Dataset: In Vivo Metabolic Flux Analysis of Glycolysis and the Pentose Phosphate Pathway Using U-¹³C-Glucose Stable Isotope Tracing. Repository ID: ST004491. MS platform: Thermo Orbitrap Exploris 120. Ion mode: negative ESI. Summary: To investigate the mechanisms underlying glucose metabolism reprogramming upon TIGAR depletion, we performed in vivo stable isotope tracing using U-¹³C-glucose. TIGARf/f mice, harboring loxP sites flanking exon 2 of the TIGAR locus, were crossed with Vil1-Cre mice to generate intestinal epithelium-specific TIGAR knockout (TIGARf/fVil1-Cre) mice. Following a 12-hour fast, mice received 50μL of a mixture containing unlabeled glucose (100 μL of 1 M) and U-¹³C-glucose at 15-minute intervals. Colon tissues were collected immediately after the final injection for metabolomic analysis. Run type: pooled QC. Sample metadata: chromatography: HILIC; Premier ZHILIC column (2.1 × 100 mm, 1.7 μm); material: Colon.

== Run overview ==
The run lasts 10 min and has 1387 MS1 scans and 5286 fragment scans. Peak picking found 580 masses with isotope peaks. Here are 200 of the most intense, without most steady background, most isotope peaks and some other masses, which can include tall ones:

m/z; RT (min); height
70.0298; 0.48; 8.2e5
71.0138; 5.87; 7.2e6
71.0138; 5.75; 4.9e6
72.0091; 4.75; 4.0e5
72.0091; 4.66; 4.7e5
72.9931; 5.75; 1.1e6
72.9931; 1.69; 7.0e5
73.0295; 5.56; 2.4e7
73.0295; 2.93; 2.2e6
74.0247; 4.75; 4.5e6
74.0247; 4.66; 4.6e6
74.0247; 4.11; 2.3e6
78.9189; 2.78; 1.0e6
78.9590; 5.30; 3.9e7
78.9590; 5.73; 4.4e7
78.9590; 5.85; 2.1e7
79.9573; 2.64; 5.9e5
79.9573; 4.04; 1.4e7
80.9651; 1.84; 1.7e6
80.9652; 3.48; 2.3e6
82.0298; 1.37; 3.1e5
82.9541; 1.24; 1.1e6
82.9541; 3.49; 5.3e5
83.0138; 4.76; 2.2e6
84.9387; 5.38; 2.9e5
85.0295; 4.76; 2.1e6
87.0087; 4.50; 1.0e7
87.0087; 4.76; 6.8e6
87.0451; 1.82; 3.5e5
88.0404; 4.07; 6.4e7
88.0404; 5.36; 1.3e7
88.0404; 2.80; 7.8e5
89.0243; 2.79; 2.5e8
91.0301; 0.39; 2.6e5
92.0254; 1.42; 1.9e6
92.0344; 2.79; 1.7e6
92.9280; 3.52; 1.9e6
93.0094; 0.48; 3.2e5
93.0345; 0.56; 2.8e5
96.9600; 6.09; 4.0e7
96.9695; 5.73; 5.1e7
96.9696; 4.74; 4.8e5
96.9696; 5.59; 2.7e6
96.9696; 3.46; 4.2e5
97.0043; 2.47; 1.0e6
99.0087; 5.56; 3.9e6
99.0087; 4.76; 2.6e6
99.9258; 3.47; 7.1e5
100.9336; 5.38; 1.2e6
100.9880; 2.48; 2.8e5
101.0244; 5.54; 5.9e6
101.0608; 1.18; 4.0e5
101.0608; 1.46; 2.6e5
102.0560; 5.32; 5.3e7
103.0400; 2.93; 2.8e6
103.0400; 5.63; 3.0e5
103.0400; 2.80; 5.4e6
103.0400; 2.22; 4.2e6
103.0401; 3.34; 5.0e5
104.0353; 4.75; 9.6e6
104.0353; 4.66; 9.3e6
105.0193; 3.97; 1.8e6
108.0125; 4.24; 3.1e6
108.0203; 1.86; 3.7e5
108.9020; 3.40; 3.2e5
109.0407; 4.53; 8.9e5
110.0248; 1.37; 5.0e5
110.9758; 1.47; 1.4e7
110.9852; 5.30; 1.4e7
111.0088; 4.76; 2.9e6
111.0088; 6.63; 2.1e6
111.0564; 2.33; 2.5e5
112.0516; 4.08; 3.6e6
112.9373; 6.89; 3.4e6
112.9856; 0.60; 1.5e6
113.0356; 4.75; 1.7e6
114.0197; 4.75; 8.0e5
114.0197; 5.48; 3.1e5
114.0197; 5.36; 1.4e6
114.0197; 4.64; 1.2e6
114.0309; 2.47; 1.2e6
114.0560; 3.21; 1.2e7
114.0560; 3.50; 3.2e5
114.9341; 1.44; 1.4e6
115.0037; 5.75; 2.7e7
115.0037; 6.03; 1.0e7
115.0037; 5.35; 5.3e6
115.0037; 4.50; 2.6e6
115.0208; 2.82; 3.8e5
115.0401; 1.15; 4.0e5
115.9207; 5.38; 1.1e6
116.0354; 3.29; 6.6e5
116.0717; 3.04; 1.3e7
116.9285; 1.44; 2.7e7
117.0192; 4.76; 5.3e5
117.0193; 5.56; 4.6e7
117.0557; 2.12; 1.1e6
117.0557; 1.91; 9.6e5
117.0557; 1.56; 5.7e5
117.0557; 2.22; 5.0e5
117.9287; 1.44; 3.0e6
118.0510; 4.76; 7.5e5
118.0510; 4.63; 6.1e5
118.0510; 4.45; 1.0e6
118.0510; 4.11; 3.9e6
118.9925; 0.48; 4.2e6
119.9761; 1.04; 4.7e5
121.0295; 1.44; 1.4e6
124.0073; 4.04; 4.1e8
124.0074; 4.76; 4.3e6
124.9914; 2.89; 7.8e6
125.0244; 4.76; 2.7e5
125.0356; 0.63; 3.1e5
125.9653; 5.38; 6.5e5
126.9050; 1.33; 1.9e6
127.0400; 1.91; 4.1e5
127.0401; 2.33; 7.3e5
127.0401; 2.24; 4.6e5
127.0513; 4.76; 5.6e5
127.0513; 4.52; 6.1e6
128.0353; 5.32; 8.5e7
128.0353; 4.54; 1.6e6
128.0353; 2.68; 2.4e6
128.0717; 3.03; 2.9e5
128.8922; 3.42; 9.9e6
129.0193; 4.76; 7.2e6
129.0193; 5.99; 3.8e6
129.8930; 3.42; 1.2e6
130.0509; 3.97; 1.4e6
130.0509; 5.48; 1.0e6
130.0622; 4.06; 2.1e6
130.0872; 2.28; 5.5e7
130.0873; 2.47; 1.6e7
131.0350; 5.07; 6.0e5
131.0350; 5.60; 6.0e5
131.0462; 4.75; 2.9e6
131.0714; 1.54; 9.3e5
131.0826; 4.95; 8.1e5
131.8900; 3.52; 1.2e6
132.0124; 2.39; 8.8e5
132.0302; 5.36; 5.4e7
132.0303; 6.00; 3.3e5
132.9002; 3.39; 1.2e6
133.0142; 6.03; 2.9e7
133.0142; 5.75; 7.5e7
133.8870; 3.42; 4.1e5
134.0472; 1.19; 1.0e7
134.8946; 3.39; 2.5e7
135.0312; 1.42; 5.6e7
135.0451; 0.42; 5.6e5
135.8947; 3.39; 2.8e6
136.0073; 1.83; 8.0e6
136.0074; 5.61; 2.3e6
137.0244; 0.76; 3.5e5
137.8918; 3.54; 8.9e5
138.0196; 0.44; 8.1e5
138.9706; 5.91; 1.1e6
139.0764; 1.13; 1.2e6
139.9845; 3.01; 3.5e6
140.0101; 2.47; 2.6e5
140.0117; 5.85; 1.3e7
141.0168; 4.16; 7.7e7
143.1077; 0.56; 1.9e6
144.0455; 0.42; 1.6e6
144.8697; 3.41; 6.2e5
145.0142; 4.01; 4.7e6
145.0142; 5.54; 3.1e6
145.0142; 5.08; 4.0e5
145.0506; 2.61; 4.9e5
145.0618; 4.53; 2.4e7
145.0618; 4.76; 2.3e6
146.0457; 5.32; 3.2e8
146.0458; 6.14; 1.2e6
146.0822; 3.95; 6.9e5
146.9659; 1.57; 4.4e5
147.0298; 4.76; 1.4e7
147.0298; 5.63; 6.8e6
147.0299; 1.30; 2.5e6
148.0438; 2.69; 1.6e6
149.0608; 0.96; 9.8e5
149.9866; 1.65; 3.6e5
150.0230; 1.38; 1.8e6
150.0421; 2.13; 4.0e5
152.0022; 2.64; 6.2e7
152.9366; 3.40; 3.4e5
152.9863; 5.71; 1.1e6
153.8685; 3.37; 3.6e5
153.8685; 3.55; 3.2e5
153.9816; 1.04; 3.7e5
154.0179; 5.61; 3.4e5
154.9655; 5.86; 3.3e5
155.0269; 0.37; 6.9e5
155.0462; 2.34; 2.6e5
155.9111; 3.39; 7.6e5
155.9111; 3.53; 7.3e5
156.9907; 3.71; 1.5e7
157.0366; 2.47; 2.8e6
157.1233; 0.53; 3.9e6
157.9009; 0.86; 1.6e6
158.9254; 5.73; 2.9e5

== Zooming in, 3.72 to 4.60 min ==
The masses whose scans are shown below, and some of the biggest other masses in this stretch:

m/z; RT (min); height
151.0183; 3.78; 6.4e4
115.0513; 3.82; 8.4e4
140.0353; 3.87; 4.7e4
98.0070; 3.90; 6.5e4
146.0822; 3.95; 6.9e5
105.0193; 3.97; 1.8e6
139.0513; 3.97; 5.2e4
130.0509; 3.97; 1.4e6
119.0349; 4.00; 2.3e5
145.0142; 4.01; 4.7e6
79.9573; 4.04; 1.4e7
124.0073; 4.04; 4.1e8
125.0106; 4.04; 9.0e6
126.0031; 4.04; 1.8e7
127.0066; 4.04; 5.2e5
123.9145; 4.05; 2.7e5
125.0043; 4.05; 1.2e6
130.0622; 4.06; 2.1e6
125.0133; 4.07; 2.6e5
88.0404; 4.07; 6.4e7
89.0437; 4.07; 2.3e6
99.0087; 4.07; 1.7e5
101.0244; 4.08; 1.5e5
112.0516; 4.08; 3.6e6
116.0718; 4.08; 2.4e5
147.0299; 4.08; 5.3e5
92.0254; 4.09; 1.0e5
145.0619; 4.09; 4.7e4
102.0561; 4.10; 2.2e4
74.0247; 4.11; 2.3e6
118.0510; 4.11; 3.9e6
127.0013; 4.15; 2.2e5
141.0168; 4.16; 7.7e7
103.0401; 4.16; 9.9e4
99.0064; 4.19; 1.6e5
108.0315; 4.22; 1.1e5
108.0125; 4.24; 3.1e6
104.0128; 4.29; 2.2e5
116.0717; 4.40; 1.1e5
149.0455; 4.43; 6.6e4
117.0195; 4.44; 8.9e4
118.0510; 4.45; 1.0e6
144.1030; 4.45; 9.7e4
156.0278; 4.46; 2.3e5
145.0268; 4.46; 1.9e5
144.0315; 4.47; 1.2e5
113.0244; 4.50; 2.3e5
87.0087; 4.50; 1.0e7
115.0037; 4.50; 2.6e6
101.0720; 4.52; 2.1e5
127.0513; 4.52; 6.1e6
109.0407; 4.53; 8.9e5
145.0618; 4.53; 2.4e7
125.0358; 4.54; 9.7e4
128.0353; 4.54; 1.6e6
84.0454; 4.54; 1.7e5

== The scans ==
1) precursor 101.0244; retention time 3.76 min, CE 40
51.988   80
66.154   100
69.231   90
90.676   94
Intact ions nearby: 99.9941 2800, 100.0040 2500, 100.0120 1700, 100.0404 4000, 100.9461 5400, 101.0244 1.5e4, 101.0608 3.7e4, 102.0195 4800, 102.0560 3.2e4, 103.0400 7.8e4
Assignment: The ion is C4H5O3-. A better scan would help confirm this. The spectrum may be mixed.

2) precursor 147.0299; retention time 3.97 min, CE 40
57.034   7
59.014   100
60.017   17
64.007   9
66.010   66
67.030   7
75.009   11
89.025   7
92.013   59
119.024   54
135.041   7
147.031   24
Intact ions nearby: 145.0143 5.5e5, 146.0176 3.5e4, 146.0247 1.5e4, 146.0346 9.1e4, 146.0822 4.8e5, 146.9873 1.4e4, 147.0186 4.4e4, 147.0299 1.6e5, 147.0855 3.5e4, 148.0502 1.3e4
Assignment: The ion is C5H7O5-. This ion alone may not settle the call.

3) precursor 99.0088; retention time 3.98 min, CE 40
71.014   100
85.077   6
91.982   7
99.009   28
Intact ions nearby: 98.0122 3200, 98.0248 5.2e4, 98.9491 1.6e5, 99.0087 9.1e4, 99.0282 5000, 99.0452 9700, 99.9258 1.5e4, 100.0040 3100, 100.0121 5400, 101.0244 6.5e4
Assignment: C4H3O3-; most likely C4H4O3 as [M-H]-. No structure assigned. (p = 0.90).
Assigned peaks:
- 99.009 = C4H3O3- (precursor)
- 71.014 = C3H3O2- (CO lost)

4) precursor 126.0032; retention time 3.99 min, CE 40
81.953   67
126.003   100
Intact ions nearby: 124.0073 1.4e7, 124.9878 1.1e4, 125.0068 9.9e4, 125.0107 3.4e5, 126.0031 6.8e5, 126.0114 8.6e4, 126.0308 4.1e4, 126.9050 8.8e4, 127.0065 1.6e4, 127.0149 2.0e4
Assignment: Likely inorganic or metal-containing ion. (p = 0.80)

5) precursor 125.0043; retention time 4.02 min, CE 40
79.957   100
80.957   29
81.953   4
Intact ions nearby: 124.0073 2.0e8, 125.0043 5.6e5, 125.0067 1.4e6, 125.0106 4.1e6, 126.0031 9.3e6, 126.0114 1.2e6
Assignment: Likely inorganic or metal-containing ion. (p = 0.80) The spectrum may be mixed.

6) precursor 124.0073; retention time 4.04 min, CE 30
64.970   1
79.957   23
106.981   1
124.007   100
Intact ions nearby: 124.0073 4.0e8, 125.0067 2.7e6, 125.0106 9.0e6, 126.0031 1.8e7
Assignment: Likely Taurine, NCCS(=O)(=O)O (C2H7NO3S, [M-H]-). (p = 0.77).
Possible structures for C2H7NO3S [M-H]- (probability):
- Taurine, NCCS(=O)(=O)O, p=0.77
- none of these, p=0.23

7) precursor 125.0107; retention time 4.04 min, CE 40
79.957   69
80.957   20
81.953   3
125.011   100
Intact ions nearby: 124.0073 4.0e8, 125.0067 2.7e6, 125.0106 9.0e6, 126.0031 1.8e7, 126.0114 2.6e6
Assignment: Best structure, with high confidence: Taurine, NCCS(=O)(=O)O (C2H7NO3S, [M-H]-). What was isolated is the M+1 isotope of that ion. (p = 0.90)

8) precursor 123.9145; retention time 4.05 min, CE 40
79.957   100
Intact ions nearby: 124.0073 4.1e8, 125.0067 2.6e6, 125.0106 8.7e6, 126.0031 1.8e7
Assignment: Likely inorganic or metal-containing ion. (p = 0.65) The spectrum may be mixed.

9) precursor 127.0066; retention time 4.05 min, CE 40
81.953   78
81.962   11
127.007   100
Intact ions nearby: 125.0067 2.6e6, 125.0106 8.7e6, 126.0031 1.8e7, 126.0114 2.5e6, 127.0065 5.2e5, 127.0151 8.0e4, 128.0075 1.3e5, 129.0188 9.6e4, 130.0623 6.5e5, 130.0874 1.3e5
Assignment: Likely inorganic or metal-containing ion. (p = 0.80)

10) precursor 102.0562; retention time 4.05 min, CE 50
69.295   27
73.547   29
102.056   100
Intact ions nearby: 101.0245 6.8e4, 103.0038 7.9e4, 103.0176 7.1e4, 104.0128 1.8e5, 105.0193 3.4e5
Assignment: Tentative composition C4H8NO2-. A better scan would help confirm this.

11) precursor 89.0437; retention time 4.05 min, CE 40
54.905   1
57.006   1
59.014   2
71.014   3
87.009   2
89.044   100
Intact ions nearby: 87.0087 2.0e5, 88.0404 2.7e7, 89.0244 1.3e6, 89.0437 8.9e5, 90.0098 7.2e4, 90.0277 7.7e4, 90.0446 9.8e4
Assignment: Formula: undetermined. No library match. The spectrum may be mixed.

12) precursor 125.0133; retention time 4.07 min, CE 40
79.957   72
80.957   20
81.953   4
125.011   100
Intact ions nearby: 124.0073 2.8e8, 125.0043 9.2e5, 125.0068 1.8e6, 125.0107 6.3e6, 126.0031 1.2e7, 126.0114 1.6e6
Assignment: Likely inorganic or metal-containing ion. (p = 0.80)

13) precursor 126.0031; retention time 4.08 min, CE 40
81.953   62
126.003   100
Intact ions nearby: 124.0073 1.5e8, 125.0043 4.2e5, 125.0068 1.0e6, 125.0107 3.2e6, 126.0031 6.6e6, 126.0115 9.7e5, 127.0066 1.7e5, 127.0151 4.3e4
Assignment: Likely inorganic or metal-containing ion. (p = 0.80)

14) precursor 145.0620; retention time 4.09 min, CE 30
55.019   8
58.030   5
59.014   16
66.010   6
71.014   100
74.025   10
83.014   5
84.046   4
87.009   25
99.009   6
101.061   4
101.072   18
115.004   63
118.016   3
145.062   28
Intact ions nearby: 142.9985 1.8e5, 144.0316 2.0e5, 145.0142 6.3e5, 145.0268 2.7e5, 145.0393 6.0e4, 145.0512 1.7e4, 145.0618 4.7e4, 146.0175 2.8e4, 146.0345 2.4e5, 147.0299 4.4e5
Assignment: C5H9N2O3-; most likely C5H10N2O3 as [M-H]-. No structure assigned. (p = 0.99).
Assigned peaks:
- 145.062 = C5H9N2O3- (precursor)
- 101.072 = C4H9N2O- (CO2 lost)
- 99.009 = C4H3O3- (CH6N2 lost)
- 87.009 = C3H3O3- (C2H6N2 lost)
- 84.046 = C4H6NO- (CH3NO2 lost)
- 83.014 = C4H3O2- (CH6N2O lost)
- 74.025 = C2H4NO2- (C3H5NO lost)
- 71.014 = C3H3O2- (C2H6N2O lost)
- 59.014 = C2H3O2- (C3H6N2O lost)
- 58.030 = C2H4NO- (C3H5NO2 lost)
- 55.019 = C3H3O- (C2H6N2O2 lost)
Possible structures for C5H10N2O3 [M-H]- (probability):
- Ala-gly, CC(N)C(=O)NCC(=O)O, p=0.29
- Glutamine, NC(=O)CCC(N)C(=O)O, p=0.08
- none of these, p=0.63

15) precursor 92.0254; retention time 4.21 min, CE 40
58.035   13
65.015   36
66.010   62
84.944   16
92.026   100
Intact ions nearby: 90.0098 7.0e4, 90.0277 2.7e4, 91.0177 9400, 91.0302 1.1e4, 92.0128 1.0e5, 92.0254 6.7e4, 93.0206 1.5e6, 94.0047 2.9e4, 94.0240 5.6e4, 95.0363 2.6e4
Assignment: C4H2N3-; most likely C4H3N3 as [M-H]-. No structure assigned. (p = 0.90).
Assigned peaks:
- 92.026 = C4H2N3- (precursor)
- 65.015 = C3HN2- (HCN lost)

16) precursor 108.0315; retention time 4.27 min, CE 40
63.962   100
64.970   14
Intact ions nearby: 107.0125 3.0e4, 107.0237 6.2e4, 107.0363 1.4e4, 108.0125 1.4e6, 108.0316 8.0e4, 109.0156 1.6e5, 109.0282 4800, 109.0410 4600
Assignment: Tentative composition C3H2N5-. Possibly formed in the source. Some main peaks are unassigned, so the spectrum may be mixed. The spectrum may be mixed.

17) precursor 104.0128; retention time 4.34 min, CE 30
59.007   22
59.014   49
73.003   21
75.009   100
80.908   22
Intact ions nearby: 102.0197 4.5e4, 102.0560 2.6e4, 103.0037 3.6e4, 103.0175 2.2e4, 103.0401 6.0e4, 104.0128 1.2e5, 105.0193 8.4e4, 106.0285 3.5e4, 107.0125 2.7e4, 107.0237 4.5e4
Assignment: By mass alone: 75.009 C2H3O3-, 59.014 C2H3O2-. Formula: undetermined. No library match.

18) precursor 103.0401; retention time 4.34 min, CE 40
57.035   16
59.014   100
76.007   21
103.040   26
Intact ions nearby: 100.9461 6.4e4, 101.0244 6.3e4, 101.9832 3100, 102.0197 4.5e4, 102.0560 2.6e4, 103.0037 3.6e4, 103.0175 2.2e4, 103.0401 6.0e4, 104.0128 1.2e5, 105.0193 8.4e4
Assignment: The ion is C4H7O3-. (p = 1.00).
Assigned peaks:
- 103.040 = C4H7O3- (precursor)
- 59.014 = C2H3O2- (C2H4O lost)
- 57.035 = C3H5O- (CH2O2 lost)

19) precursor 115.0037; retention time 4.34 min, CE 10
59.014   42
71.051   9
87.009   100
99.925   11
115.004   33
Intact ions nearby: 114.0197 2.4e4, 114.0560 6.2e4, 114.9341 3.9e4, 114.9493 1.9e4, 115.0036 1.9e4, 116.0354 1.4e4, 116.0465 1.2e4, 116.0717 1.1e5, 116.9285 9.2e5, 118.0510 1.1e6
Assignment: C4H3O4-; most likely C4H4O4 as [M-H]-. No structure assigned. (p = 0.96).
Assigned peaks:
- 115.004 = C4H3O4- (precursor)
- 87.009 = C3H3O3- (CO lost)
- 59.014 = C2H3O2- (C2O2 lost)
Possible structures for C4H4O4 [M-H]- (probability):
- 2-formyloxyprop-2-enoic acid, C=C(OC=O)C(=O)O, p=0.07
- 3,3-dihydroxyfuran-2-one, O=C1OC=CC1(O)O, p=0.07
- Formylpyruvate, O=CCC(=O)C(=O)O, p=0.04
- none of these, p=0.82

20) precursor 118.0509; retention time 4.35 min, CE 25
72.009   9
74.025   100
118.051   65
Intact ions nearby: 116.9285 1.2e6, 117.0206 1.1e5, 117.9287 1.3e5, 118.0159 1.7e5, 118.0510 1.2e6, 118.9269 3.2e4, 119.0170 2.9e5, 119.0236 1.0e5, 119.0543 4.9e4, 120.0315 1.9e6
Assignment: Best structure, with high confidence: threonine, CC(O)C(N)C(=O)O (C4H9NO3, [M-H]-). (p = 0.92). Likely class: Carboxylic acids and derivatives.
Assigned peaks:
- 118.051 = C4H8NO3- (precursor)
- 74.025 = C2H4NO2- glycinate
- 72.009 = C2H2NO2- (C2H6O lost)
Possible structures for C4H9NO3 [M-H]- (probability):
- threonine, CC(O)C(N)C(=O)O, p=0.92
- none of these, p=0.08

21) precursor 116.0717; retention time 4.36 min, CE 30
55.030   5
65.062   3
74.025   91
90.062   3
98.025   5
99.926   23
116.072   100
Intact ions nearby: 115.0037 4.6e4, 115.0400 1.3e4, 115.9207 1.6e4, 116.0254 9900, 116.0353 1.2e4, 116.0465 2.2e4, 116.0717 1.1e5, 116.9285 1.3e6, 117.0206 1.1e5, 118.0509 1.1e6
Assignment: C5H10NO2-; most likely C5H11NO2 as [M-H]-. No structure assigned. (p = 0.93).
Assigned peaks:
- 116.072 = C5H10NO2- (precursor)
- 74.025 = C2H4NO2- (C3H6 lost)
Possible structures for C5H11NO2 [M-H]- (probability):
- 2-(propan-2-ylamino)acetic acid, CC(C)NCC(=O)O, p=0.13
- 2-(propylamino)acetic acid, CCCNCC(=O)O, p=0.07
- none of these, p=0.80

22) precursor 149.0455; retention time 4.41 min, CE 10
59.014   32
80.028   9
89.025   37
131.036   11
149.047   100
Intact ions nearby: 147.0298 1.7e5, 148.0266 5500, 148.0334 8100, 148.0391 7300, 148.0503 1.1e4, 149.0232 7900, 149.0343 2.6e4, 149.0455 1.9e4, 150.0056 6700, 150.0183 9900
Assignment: The ion is C5H9O5-. (p = 1.00).
Assigned peaks:
- 149.047 = C5H9O5- (precursor)
- 131.036 = C5H7O4- (H2O lost)
- 89.025 = C3H5O3- (C2H4O2 lost)
- 59.014 = C2H3O2- (C3H6O3 lost)

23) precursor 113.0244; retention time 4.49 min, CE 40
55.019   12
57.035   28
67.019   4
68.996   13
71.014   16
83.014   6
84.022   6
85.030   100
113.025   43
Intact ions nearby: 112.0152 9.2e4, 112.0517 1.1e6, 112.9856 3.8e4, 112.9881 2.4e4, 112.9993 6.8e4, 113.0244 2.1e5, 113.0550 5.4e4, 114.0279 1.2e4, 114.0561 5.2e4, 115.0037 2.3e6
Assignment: C5H5O3-; most likely C5H6O3 as [M-H]-. No structure assigned. (p = 0.97).
Assigned peaks:
- 113.025 = C5H5O3- (precursor)
- 85.030 = C4H5O2- (CO lost)
- 83.014 = C4H3O2- (CH2O lost)
- 71.014 = C3H3O2- (C2H2O lost)
- 57.035 = C3H5O- (C2O2 lost)
- 55.019 = C3H3O- (C2H2O2 lost)
Possible structures for C5H6O3 [M-H]- (probability):
- CC1=C(O)C(=O)CO1, p=0.37
- 2-hydroxypent-2-enedial, O=CCC=C(O)C=O, p=0.12
- 2-hydroxy-5-methylfuran-3-one, CC1=CC(=O)C(O)O1, p=0.04
- none of these, p=0.47

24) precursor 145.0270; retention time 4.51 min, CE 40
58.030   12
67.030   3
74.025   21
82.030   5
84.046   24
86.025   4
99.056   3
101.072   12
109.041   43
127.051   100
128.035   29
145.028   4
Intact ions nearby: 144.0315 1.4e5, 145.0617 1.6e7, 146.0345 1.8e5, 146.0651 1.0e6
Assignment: Tentative composition C5HN6-. A better scan would help confirm this. Some main peaks are unassigned, so the spectrum may be mixed. The spectrum may be mixed.

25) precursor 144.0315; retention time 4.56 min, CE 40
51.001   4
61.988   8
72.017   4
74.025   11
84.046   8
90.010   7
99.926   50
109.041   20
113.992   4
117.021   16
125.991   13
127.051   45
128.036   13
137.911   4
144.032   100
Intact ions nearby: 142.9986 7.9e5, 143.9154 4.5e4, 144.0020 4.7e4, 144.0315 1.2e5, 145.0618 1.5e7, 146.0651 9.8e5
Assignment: The ion is C6H2N5-. A better scan would help confirm this.

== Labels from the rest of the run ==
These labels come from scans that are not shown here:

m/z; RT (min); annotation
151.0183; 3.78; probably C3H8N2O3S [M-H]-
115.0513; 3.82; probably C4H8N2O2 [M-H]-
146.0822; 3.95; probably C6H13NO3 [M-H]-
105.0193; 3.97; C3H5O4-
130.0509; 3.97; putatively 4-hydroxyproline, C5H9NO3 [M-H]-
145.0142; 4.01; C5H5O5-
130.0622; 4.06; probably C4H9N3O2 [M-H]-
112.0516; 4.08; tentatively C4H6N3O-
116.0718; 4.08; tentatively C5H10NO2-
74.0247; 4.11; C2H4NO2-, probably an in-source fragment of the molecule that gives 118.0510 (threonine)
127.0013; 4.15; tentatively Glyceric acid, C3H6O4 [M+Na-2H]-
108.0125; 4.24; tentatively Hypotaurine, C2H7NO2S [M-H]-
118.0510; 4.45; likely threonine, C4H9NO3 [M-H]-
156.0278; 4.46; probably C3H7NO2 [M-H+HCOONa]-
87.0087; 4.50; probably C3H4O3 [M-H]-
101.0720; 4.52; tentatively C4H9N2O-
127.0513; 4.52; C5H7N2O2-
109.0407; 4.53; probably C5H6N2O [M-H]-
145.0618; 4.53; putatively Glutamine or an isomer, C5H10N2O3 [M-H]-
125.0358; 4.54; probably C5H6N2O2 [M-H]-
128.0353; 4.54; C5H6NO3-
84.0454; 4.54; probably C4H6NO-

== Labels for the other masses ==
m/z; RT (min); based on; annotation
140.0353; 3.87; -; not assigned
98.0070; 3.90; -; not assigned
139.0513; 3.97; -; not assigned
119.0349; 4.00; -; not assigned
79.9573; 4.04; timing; probably an in-source fragment of the molecule that gives 124.0073 (likely Taurine)
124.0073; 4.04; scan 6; likely Taurine, C2H7NO3S [M-H]-
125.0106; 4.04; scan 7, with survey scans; probably an isotope peak of 124.0073
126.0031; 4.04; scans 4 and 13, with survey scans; probably an isotope peak of 124.0073
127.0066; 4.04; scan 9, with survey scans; probably an isotope peak of 124.0073
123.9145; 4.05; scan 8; probably an inorganic or metal-containing ion
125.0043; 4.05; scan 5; probably an inorganic or metal-containing ion
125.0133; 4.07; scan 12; probably an inorganic or metal-containing ion
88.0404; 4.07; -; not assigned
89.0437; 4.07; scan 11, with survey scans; probably an isotope peak of 88.0404
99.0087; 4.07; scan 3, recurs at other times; probably C4H4O3 [M-H]- (perhaps background, or a peak's tail)
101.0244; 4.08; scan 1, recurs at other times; probably C4H5O3- (the spectrum may be mixed) (perhaps background, or a peak's tail)
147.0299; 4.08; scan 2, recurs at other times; probably C5H7O5- (perhaps background, or a peak's tail)
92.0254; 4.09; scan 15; probably C4H3N3 [M-H]-
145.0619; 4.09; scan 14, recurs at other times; probably C5H10N2O3 [M-H]- (perhaps background, or a peak's tail)
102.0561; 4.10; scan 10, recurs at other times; tentatively C4H8NO2- (perhaps background, or a peak's tail)
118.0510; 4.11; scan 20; threonine, C4H9NO3 [M-H]-
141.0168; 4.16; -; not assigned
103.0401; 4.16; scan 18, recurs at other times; C4H7O3- (perhaps background, or a peak's tail)
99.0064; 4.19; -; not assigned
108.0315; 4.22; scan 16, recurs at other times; tentatively C3H2N5- (the spectrum may be mixed) (perhaps background, or a peak's tail)
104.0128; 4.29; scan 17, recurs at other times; not assigned (perhaps background, or a peak's tail)
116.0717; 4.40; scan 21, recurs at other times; probably C5H11NO2 [M-H]- (perhaps background, or a peak's tail)
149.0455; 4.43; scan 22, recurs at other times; C5H9O5- (perhaps background, or a peak's tail)
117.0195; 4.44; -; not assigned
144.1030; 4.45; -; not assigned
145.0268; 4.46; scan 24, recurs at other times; tentatively C5HN6- (the spectrum may be mixed) (perhaps background, or a peak's tail)
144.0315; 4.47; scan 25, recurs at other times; probably C6H2N5- (perhaps background, or a peak's tail)
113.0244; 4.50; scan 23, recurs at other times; probably C5H6O3 [M-H]- (perhaps background, or a peak's tail)
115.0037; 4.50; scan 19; probably C4H4O4 [M-H]-

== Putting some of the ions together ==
- At 4.04 min, 2 masses probably come from one molecule, likely Taurine (C2H7NO3S): 124.0073 [M-H]- and 79.9573 fragment.
- At 4.11 min, 2 masses probably come from one molecule, threonine (C4H9NO3): 118.0510 [M-H]- and 74.0247 fragment.